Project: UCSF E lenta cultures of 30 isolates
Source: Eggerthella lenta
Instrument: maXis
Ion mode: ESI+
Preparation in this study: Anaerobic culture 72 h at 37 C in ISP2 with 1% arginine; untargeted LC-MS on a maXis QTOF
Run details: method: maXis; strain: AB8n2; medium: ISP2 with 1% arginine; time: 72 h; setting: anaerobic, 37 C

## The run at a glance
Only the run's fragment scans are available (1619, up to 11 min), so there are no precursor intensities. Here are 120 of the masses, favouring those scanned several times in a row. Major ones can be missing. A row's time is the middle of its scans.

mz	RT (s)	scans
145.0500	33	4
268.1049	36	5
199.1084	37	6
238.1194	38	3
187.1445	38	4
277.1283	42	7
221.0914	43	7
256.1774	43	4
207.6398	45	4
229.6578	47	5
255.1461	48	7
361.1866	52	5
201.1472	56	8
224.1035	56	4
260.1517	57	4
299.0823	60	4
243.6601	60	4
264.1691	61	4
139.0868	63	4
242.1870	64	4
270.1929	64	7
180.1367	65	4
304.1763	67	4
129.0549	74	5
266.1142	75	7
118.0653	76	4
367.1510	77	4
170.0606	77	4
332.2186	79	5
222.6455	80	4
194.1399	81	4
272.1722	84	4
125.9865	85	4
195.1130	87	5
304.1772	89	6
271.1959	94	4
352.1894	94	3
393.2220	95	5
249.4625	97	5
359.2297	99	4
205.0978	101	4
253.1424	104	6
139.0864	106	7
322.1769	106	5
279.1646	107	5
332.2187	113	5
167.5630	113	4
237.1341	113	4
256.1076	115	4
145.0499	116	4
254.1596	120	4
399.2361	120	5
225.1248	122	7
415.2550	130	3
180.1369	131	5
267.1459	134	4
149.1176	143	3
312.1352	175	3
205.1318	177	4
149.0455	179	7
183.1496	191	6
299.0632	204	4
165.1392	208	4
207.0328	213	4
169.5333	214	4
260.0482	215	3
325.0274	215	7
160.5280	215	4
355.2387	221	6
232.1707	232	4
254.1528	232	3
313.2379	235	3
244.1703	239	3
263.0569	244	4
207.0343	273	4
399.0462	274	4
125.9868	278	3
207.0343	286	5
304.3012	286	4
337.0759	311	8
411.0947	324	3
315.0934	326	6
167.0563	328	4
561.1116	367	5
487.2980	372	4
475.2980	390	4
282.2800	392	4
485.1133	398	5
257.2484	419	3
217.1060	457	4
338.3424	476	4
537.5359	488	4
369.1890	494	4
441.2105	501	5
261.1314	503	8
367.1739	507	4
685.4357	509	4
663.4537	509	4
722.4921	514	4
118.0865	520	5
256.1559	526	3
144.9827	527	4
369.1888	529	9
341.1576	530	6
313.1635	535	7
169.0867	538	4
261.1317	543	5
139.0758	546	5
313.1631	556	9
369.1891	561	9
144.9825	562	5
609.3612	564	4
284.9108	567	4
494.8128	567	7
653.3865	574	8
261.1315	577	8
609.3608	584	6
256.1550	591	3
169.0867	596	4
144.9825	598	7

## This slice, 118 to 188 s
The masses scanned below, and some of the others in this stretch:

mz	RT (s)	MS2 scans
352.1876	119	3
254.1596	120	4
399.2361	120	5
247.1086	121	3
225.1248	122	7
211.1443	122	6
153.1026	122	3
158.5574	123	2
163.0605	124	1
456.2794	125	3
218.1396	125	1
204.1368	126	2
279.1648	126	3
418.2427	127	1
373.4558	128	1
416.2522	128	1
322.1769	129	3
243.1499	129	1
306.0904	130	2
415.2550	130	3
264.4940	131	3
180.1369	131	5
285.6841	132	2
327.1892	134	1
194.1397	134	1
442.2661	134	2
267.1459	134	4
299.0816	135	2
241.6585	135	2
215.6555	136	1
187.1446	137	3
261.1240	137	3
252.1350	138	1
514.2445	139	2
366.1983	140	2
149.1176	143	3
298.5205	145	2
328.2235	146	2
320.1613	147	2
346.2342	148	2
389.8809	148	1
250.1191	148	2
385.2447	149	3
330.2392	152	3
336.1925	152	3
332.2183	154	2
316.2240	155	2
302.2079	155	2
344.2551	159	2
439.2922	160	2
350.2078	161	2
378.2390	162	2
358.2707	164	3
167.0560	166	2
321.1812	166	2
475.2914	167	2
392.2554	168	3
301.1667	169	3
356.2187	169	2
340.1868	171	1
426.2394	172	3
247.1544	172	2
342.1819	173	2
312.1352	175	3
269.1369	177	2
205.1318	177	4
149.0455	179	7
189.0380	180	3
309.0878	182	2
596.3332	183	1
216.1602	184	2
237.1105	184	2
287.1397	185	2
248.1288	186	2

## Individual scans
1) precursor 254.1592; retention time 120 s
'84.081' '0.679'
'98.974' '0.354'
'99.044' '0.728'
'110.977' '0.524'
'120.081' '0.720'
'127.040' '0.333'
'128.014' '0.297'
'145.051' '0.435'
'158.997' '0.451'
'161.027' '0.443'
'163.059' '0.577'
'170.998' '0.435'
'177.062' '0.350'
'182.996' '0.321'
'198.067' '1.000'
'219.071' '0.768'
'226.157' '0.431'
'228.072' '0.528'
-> Low-mass fragments fit 120.081 C8H10N+. Formula: undetermined. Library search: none.

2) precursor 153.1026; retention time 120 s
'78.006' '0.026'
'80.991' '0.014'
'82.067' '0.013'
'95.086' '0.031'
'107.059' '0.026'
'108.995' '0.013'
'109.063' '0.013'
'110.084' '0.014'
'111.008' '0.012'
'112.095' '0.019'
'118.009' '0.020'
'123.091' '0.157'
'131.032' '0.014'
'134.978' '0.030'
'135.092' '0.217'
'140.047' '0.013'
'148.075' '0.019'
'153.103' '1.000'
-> Ion C8H13N2O+, likely [M+H]+ of C8H12N2O; structure open. Confidence 0.93. Likely class: Diazines. This scan alone may not settle the call.
Possible structures for C8H12N2O [M+H]+ (probability):
2-(3,6-dimethylpyrazin-2-yl)ethanol, Cc1cnc(C)c(CCO)n1, p=0.18
Cc1cnc(CCO)c(C)n1 (in silico), p=0.05
2-(5,6-dimethylpyrazin-2-yl)ethanol, Cc1ncc(CCO)nc1C, p=0.03
none of these, p=0.74
Peak assignments:
153.103: precursor
135.092: C8H11N2+ (loss of H2O)
123.091: C7H11N2+ (loss of CH2O)
95.086: C7H11+ (loss of CH2N2O)

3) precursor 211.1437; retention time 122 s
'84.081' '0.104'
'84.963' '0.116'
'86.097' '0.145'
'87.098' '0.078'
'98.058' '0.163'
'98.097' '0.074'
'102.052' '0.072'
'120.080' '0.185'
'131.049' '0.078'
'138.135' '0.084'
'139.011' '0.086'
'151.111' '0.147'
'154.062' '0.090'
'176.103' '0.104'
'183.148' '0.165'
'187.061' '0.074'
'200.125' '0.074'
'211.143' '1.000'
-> Composition C11H19N2O2+; not identified further. This scan alone may not settle the call.

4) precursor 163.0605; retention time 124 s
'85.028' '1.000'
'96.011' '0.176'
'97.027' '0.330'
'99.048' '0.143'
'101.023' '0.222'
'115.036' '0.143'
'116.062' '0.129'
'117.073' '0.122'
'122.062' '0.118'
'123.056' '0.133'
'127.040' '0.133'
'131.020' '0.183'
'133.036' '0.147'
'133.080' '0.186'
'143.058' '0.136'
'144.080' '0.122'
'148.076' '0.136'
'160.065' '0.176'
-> Losses from the precursor: 2 H2O to 127.040. Low-mass fragments fit 101.023 C4H5O3+. Formula: undetermined. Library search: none.

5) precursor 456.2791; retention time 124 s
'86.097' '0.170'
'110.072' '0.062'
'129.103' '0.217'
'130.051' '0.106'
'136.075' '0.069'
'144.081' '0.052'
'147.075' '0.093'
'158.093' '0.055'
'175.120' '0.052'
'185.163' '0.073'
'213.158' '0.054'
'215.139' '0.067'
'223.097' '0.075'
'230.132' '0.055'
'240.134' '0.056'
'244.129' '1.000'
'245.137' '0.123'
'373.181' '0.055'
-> Low-mass fragments fit 144.081 C10H10N+, 130.051 C5H8NO3+, 129.103 C6H13N2O+, 86.097 C5H12N+. Formula: undetermined. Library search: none.

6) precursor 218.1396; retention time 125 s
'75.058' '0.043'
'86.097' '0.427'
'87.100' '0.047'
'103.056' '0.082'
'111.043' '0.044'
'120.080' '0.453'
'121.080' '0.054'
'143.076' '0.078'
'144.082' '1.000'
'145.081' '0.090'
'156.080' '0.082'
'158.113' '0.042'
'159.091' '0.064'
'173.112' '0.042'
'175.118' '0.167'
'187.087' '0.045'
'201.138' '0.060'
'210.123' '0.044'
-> Losses from the precursor: C5H8O4 to 86.097. Low-mass fragments fit 86.097 C5H12N+. Ranked ion formulas (unconfirmed): C10H20NO4+ 0.48. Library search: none.

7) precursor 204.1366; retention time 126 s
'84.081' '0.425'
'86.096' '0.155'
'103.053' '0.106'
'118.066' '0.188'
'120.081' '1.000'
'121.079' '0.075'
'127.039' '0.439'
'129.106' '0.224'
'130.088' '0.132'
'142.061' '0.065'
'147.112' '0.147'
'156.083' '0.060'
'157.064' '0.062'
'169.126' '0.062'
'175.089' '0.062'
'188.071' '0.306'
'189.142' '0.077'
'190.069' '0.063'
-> Low-mass fragments fit 120.081 C8H10N+, 86.096 C5H12N+, 84.081 C5H10N+. Formula: undetermined. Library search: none.

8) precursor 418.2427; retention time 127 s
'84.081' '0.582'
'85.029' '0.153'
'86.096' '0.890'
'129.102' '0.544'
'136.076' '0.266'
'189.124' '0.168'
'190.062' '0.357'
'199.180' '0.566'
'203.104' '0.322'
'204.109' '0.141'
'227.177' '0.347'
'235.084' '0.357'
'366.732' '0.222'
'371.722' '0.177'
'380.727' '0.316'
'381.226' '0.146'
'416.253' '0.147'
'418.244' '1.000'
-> Low-mass fragments fit 136.076 C8H10NO+, 86.096 C5H12N+, 85.029 C4H5O2+, 84.081 C5H10N+. Formula: undetermined. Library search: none.

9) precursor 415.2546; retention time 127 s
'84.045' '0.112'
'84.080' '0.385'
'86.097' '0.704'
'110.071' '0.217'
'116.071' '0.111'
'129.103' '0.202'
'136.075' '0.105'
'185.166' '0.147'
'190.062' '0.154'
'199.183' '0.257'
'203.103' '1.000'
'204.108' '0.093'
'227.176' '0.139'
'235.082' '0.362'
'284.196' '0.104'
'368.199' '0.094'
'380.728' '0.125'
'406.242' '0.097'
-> Ion formula probably C19H35N4O6+. This scan alone may not settle the call. Confidence 0.70.
Peak assignments:
284.196: C14H26N3O3+
227.176: C12H23N2O2+
203.103: C8H15N2O4+
190.062: C9H8N3O2+
185.166: C10H21N2O+
136.075: C6H8N4+•
129.103: C6H13N2O+
116.071: C5H10NO2+
110.071: C5H8N3+
86.097: C5H12N+
84.080: C5H10N+
84.045: C4H6NO+

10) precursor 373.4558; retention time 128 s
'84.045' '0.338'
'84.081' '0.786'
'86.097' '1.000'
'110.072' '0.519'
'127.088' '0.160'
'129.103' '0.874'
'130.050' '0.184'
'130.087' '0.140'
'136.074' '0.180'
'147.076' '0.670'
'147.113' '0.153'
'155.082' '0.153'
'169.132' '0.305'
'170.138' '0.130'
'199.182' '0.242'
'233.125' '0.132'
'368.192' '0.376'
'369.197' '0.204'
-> Low-mass fragments fit 147.113 C6H15N2O2+, 147.076 C5H11N2O3+, 130.087 C6H12NO2+, 130.050 C5H8NO3+, 129.103 C6H13N2O+, 86.097 C5H12N+, 84.081 C5H10N+, 84.045 C4H6NO+. Formula: undetermined. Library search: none.

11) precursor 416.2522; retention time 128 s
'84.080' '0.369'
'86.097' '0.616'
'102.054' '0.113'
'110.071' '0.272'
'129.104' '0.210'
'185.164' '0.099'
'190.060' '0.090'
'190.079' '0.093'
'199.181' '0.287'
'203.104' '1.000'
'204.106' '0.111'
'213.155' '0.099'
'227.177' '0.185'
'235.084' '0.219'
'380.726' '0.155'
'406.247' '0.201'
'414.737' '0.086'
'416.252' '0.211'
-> Low-mass fragments fit 110.071 C5H8N3+, 86.097 C5H12N+. Formula: undetermined. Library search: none.

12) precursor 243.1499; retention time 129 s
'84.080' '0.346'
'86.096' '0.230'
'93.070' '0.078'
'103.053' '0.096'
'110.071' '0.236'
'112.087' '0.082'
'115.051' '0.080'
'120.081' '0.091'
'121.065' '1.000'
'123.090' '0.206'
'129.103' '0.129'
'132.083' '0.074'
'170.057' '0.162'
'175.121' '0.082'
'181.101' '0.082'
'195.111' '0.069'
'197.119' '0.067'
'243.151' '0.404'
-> Ion C15H19N2O+, likely [M+H]+ of C15H18N2O; structure open. Confidence 0.71.
Peak assignments:
243.151: precursor
181.101: C14H13+ (loss of CH6N2O)
129.103: C6H13N2O+
121.065: C8H9O+
120.081: C8H10N+
103.053: C8H7+
93.070: C7H9+
86.096: C5H12N+
84.080: C5H10N+

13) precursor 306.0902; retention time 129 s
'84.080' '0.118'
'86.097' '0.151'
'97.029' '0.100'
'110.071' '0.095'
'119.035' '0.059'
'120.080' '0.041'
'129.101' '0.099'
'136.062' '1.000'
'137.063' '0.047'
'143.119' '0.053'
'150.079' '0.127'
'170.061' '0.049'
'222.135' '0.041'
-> Low-mass fragments fit 110.071 C5H8N3+, 97.029 C5H5O2+, 86.097 C5H12N+, 84.080 C5H10N+. Formula: undetermined. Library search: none.

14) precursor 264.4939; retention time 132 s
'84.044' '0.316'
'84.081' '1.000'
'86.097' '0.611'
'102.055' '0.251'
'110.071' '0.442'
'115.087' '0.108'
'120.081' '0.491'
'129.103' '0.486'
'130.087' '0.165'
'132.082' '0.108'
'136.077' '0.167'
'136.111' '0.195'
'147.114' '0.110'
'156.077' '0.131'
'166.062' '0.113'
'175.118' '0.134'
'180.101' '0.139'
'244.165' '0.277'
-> Formula: undetermined. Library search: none.

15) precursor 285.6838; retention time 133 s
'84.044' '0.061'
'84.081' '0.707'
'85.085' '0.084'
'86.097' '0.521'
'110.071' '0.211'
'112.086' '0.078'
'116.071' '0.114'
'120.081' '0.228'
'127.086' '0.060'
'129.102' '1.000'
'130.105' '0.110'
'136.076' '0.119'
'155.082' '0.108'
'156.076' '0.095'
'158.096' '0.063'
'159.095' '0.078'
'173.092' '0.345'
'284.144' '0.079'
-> Low-mass fragments fit 84.081 C5H10N+, 84.044 C4H6NO+. Formula: undetermined. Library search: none.

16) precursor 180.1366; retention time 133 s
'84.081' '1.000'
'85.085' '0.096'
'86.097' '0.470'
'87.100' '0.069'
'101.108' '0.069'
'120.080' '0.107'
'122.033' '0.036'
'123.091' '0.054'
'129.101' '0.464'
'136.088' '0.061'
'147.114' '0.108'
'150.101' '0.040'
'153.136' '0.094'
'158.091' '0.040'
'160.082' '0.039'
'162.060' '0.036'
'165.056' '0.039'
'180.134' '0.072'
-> Low-mass fragments fit 120.080 C8H10N+, 101.108 C5H13N2+, 86.097 C5H12N+, 84.081 C5H10N+. Formula: undetermined. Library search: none.

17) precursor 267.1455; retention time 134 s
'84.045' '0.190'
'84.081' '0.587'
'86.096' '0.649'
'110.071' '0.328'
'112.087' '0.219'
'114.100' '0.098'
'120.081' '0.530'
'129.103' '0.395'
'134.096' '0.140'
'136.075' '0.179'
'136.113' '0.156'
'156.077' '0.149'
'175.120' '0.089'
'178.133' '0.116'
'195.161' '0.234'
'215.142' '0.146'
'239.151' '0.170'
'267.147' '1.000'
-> Ion formula probably C12H19N4O3+. Confidence 0.76.
Peak assignments:
267.147: precursor
239.151: C11H19N4O2+ (loss of CO)
195.161: C10H19N4+ (loss of C2O3)
178.133: C10H16N3+ (loss of C2H3NO3)
175.120: C6H15N4O2+ (loss of C6H4O)
156.077: C6H10N3O2+
136.113: C9H14N+
134.096: C9H12N+
129.103: C6H13N2O+
120.081: C8H10N+
112.087: C5H10N3+
110.071: C5H8N3+
86.096: C5H12N+
84.081: C5H10N+
84.045: C4H6NO+

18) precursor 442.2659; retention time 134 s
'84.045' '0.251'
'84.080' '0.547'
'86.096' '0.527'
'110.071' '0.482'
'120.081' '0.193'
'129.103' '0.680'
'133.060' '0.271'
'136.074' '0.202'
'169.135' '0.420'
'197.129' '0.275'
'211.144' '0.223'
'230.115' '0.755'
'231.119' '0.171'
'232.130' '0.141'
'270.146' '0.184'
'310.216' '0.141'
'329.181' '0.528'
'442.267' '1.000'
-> Ion C20H36N5O6+, likely [M+H]+ of C20H35N5O6; structure open. Confidence 0.79.
Peak assignments:
442.267: precursor
329.181: C14H25N4O5+
270.146: C12H20N3O4+
232.130: C9H18N3O4+
230.115: C9H16N3O4+
211.144: C11H19N2O2+
197.129: C10H17N2O2+
133.060: C4H9N2O3+
129.103: C6H13N2O+
120.081: C8H10N+
110.071: C5H8N3+
86.096: C5H12N+
84.080: C5H10N+
84.045: C4H6NO+

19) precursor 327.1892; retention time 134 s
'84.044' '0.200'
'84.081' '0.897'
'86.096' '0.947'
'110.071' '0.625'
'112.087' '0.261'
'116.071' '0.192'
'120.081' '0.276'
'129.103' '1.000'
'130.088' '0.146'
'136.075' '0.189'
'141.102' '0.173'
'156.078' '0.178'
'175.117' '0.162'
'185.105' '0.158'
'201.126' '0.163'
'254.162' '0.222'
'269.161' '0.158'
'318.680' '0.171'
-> Low-mass fragments fit 129.103 C6H13N2O+, 120.081 C8H10N+, 116.071 C5H10NO2+, 110.071 C5H8N3+, 86.096 C5H12N+, 84.081 C5H10N+, 84.044 C4H6NO+. Formula: undetermined. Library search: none.

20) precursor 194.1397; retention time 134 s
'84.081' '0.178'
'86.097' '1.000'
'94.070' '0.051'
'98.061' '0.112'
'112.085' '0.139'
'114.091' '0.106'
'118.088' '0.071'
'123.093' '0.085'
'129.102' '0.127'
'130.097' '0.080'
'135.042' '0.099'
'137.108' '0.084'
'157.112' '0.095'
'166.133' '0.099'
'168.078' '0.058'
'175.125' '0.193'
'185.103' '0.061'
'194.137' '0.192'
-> Ion formula probably C8H20NO4+. Confidence 0.58.
Peak assignments:
194.137: precursor
114.091: C6H12NO+
98.061: C5H8NO+
86.097: C5H12N+
84.081: C5H10N+

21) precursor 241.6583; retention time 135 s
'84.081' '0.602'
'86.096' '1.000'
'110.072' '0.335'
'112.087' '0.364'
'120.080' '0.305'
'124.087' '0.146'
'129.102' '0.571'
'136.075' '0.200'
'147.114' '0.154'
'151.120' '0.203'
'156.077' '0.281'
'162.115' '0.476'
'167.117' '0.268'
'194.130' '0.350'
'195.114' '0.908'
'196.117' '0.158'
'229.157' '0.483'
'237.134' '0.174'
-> Formula: undetermined. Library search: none.

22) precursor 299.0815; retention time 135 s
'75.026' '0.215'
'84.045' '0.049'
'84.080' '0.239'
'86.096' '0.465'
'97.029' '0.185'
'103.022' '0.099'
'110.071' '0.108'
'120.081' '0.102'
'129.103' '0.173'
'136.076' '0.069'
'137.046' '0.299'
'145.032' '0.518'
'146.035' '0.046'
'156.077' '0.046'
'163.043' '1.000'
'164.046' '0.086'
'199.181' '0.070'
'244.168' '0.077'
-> [M+H]+ of C11H14N4O4S, probably 5'-Methylthioinosine, CSCC1OC(n2cnc3c(=O)[nH]cnc32)C(O)C1O. Confidence 0.75.
Possible structures for C11H14N4O4S [M+H]+ (probability):
5'-Methylthioinosine, CSCC1OC(n2cnc3c(=O)[nH]cnc32)C(O)C1O, p=0.75
none of these, p=0.25
Peak assignments:
163.043: C6H11O3S+
156.077: C6H10N3O2+
145.032: C6H9O2S+
137.046: C5H5N4O+
136.076: C8H10NO+
120.081: C8H10N+
110.071: C5H8N3+
103.022: C4H7OS+
97.029: C5H5O2+
86.096: C5H12N+
84.080: C5H10N+
84.045: C4H6NO+
75.026: C3H7S+

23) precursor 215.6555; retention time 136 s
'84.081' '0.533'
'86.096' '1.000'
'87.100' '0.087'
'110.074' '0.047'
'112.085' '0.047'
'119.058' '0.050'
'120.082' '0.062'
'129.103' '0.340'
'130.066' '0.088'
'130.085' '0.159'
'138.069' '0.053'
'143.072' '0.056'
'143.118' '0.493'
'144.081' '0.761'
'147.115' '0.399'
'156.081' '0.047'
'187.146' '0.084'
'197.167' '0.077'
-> Formula: undetermined. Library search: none.

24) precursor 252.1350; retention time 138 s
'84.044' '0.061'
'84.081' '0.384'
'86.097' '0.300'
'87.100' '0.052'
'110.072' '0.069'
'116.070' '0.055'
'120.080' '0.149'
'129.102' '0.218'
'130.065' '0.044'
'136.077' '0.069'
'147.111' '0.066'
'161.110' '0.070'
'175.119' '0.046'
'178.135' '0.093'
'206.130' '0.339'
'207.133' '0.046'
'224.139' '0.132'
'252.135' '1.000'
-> Ion C12H18N3O3+, likely [M+H]+ of C12H17N3O3; structure open. Confidence 0.73. Likely class: Carboxylic acids and derivatives.
Peak assignments:
252.135: precursor
224.139: C11H18N3O2+ (loss of CO)
206.130: C11H16N3O+ (loss of CH2O2)
178.135: C10H16N3+ (loss of C2H2O3)
136.077: C8H10NO+
130.065: C9H8N+
129.102: C6H13N2O+
120.080: C8H10N+
116.070: C5H10NO2+
110.072: C5H8N3+
86.097: C5H12N+
84.081: C5H10N+
84.044: C4H6NO+

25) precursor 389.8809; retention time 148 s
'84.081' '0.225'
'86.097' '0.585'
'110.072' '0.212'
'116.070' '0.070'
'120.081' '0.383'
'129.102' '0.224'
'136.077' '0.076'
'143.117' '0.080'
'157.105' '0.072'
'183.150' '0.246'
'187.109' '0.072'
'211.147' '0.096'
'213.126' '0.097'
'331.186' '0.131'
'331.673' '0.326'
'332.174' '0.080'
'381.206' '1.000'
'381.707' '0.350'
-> Low-mass fragments fit 136.077 C8H10NO+, 120.081 C8H10N+, 116.070 C5H10NO2+, 86.097 C5H12N+, 84.081 C5H10N+. Formula: undetermined. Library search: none.

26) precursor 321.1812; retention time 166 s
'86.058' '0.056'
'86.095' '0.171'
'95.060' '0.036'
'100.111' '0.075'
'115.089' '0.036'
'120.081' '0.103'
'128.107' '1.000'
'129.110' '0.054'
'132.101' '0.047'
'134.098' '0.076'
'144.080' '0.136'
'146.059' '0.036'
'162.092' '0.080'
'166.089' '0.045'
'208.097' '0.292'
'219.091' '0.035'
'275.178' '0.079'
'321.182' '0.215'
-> Ion C17H25N2O4+, likely [M+H]+ of C17H24N2O4; structure open. Confidence 0.91.
Possible structures for C17H24N2O4 [M+H]+ (probability):
CC(=O)NC(CC(C)C)C(=O)NC(Cc1ccccc1)C(=O)O, p=0.14
none of these, p=0.86
Peak assignments:
321.182: precursor
208.097: C11H14NO3+
162.092: C10H12NO+
144.080: C10H10N+
134.098: C9H12N+
132.101: C6H14NO2+
128.107: C7H14NO+
120.081: C8H10N+

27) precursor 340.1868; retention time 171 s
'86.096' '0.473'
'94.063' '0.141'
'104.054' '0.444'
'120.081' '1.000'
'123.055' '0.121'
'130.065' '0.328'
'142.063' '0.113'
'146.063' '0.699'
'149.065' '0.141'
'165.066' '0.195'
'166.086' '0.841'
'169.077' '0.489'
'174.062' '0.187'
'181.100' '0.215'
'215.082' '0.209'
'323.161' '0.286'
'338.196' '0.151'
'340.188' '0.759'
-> Composition C16H26N3O5+; not identified further. Confidence 0.93. Likely class: Carboxylic acids and derivatives.
Peak assignments:
340.188: precursor
323.161: C16H23N2O5+ (loss of NH3)
169.077: C11H9N2+
166.086: C9H12NO2+
165.066: C8H9N2O2+
130.065: C9H8N+
123.055: C6H7N2O+
120.081: C8H10N+
86.096: C5H12N+

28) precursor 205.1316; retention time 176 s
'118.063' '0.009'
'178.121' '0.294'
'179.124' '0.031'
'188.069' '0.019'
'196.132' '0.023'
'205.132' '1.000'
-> Composition C10H18N2NaO+; not identified further. Confidence 0.94.
Peak assignments:
205.132: precursor
178.121: C9H17NNaO+ (loss of HCN)

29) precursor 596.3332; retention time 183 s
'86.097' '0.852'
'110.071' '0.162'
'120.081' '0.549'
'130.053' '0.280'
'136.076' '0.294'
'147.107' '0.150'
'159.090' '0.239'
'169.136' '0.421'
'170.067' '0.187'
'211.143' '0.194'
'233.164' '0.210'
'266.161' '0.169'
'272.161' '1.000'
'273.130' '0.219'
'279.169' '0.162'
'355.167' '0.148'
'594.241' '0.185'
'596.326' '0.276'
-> Low-mass fragments fit 136.076 C8H10NO+, 120.081 C8H10N+, 110.071 C5H8N3+, 86.097 C5H12N+. Formula: undetermined. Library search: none.

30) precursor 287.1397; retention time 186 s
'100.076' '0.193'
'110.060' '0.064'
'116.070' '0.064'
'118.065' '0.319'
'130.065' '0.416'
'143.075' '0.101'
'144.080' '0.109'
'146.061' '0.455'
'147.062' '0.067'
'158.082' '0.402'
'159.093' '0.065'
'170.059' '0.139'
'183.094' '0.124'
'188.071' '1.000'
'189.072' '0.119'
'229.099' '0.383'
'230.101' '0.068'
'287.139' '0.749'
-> Composition C16H19N2O3+; not identified further. Confidence 1.00.
Peak assignments:
287.139: precursor
229.099: C13H13N2O2+ (loss of C3H6O)
188.071: C11H10NO2+ (loss of C5H9NO)
158.082: C7H12NO3+
146.061: C9H8NO+
144.080: C10H10N+
130.065: C9H8N+
118.065: C8H8N+
116.070: C5H10NO2+
110.060: C6H8NO+
100.076: C5H10NO+

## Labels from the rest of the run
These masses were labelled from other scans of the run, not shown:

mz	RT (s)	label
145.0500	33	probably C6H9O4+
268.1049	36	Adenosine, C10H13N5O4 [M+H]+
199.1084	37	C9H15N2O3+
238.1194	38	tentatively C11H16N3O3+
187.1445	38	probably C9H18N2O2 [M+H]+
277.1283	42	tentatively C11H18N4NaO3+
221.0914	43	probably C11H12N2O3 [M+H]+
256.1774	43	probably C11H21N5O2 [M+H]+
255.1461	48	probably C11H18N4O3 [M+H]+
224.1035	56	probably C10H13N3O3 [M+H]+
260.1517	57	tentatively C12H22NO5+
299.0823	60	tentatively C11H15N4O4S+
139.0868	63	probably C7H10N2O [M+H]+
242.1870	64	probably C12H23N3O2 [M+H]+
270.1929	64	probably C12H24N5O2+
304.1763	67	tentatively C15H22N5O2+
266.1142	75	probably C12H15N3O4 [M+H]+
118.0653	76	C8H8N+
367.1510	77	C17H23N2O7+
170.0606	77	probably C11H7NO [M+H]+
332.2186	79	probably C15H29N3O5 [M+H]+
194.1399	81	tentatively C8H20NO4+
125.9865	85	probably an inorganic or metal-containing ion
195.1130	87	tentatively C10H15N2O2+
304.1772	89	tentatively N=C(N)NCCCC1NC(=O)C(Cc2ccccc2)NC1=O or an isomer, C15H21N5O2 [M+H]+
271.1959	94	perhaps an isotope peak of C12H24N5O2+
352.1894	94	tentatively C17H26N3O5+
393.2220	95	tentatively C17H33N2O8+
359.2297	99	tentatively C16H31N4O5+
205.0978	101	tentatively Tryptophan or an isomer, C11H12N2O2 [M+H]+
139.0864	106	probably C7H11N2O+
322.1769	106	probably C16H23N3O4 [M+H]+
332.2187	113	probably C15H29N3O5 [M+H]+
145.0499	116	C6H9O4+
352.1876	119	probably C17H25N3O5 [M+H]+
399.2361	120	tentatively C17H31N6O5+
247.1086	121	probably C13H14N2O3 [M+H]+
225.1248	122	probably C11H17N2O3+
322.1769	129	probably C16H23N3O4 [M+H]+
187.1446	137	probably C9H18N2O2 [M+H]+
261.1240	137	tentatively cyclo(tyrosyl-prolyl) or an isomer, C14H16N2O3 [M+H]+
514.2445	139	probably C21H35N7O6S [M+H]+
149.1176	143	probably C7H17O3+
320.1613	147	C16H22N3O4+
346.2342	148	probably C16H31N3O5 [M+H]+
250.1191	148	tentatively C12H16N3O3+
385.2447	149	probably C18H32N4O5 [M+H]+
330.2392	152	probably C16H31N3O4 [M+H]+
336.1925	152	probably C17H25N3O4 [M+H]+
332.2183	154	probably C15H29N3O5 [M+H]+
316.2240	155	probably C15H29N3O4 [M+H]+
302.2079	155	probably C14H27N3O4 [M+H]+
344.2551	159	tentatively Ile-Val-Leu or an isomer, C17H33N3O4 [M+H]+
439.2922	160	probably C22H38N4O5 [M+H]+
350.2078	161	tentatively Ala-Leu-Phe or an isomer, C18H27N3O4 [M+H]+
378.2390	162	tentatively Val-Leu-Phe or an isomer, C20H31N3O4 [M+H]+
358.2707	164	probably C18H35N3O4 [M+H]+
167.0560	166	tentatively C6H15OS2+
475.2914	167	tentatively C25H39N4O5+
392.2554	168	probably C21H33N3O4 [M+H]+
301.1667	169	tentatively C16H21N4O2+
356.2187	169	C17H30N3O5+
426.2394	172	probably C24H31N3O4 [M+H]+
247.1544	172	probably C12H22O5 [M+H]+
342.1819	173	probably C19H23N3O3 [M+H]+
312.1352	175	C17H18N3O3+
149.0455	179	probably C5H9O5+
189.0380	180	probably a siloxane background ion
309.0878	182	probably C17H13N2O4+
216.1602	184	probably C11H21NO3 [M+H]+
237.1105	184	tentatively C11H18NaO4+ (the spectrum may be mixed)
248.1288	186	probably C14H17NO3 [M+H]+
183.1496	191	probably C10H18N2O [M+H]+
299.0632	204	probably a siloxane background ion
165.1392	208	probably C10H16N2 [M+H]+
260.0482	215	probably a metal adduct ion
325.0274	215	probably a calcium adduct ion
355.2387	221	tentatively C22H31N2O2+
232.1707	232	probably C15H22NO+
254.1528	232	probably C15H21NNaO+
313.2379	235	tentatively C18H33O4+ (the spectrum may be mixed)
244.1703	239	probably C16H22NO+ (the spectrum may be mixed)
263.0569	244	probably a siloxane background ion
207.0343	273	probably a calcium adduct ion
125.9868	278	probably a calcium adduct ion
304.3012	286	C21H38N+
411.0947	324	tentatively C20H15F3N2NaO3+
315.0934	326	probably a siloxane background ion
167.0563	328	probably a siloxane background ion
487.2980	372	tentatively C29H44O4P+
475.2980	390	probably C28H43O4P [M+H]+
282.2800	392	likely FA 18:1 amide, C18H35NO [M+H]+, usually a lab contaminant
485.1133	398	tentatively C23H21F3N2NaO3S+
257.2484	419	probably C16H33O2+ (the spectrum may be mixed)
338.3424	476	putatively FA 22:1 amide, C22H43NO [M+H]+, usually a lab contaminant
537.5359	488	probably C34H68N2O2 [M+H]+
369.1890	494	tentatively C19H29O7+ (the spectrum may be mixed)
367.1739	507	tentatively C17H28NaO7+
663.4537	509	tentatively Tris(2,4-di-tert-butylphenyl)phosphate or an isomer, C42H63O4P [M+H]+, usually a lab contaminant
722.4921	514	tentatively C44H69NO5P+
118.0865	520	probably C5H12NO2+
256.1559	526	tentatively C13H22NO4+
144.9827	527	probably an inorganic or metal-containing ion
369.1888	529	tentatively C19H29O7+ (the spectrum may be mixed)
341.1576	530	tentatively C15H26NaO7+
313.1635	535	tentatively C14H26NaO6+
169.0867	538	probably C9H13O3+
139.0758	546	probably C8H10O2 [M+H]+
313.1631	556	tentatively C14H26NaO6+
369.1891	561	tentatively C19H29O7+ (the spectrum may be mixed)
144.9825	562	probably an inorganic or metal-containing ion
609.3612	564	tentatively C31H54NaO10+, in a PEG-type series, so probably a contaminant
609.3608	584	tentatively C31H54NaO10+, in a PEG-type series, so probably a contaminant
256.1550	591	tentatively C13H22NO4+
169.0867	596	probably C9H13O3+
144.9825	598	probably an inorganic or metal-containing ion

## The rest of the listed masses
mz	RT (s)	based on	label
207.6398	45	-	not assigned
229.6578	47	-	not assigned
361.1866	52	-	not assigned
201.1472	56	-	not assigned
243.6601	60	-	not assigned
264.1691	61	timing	probably [M+Na]+ of the molecule that gives 242.1870 (C12H23N3O2)
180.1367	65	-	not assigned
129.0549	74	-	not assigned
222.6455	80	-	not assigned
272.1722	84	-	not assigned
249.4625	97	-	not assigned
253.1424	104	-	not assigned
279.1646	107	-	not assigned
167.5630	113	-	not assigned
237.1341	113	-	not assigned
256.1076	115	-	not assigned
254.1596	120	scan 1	not assigned
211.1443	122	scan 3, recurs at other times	probably C11H19N2O2+ (perhaps background, or a peak's tail)
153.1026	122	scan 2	probably C8H12N2O [M+H]+
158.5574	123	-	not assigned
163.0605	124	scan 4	not assigned
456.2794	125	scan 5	not assigned
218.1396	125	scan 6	not assigned
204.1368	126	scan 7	not assigned
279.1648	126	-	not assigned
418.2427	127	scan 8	not assigned
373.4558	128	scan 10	not assigned
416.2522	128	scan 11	not assigned
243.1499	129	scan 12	probably C15H18N2O [M+H]+
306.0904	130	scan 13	not assigned
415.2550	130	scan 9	tentatively C19H35N4O6+
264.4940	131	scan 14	not assigned
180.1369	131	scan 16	not assigned
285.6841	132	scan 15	not assigned
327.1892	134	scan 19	not assigned
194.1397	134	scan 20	tentatively C8H20NO4+
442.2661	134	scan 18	probably C20H35N5O6 [M+H]+
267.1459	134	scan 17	tentatively C12H19N4O3+
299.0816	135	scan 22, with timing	likely 5'-Methylthioinosine, C11H14N4O4S [M+H]+, though it may just be [M+K]+ of the molecule that gives 261.1240 (tentatively cyclo(tyrosyl-prolyl) or an isomer)
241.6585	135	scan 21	not assigned
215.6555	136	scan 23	not assigned
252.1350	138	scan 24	probably C12H17N3O3 [M+H]+
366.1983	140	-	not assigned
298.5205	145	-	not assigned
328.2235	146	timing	probably [M+H-H2O]+ of the molecule that gives 346.2342 (C16H31N3O5)
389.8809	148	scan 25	not assigned
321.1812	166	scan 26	probably C17H24N2O4 [M+H]+
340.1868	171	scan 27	C16H26N3O5+
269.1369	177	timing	probably [M+Na]+ of the molecule that gives 247.1544 (C12H22O5)
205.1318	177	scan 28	C10H18N2NaO+
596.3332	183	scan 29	not assigned
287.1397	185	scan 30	C16H19N2O3+
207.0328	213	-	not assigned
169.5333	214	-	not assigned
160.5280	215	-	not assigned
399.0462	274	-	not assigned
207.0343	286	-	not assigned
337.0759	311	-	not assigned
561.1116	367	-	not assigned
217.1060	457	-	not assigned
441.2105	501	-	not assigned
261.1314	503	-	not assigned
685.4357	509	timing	probably [M+Na]+ of the molecule that gives 663.4537 (tentatively Tris(2,4-di-tert-butylphenyl)phosphate or an isomer), usually a lab contaminant
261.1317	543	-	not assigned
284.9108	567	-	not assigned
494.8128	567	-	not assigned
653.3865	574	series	likely an ethoxylated polymer, in a series with steps of C2H4O
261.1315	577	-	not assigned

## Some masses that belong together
- At 64 s, 2 masses probably come from one molecule, C12H23N3O2: 242.1870 [M+H]+ and 264.1691 [M+Na]+.
- At 148 s, 2 masses probably come from one molecule, C16H31N3O5: 346.2342 [M+H]+ and 328.2235 [M+H-H2O]+.
- At 172 s, 2 masses probably come from one molecule, C12H22O5: 247.1544 [M+H]+ and 269.1369 [M+Na]+.
- At 509 s, 2 masses probably come from one molecule, tentatively Tris(2,4-di-tert-butylphenyl)phosphate or an isomer (C42H63O4P), usually a lab contaminant: 663.4537 [M+H]+ and 685.4357 [M+Na]+.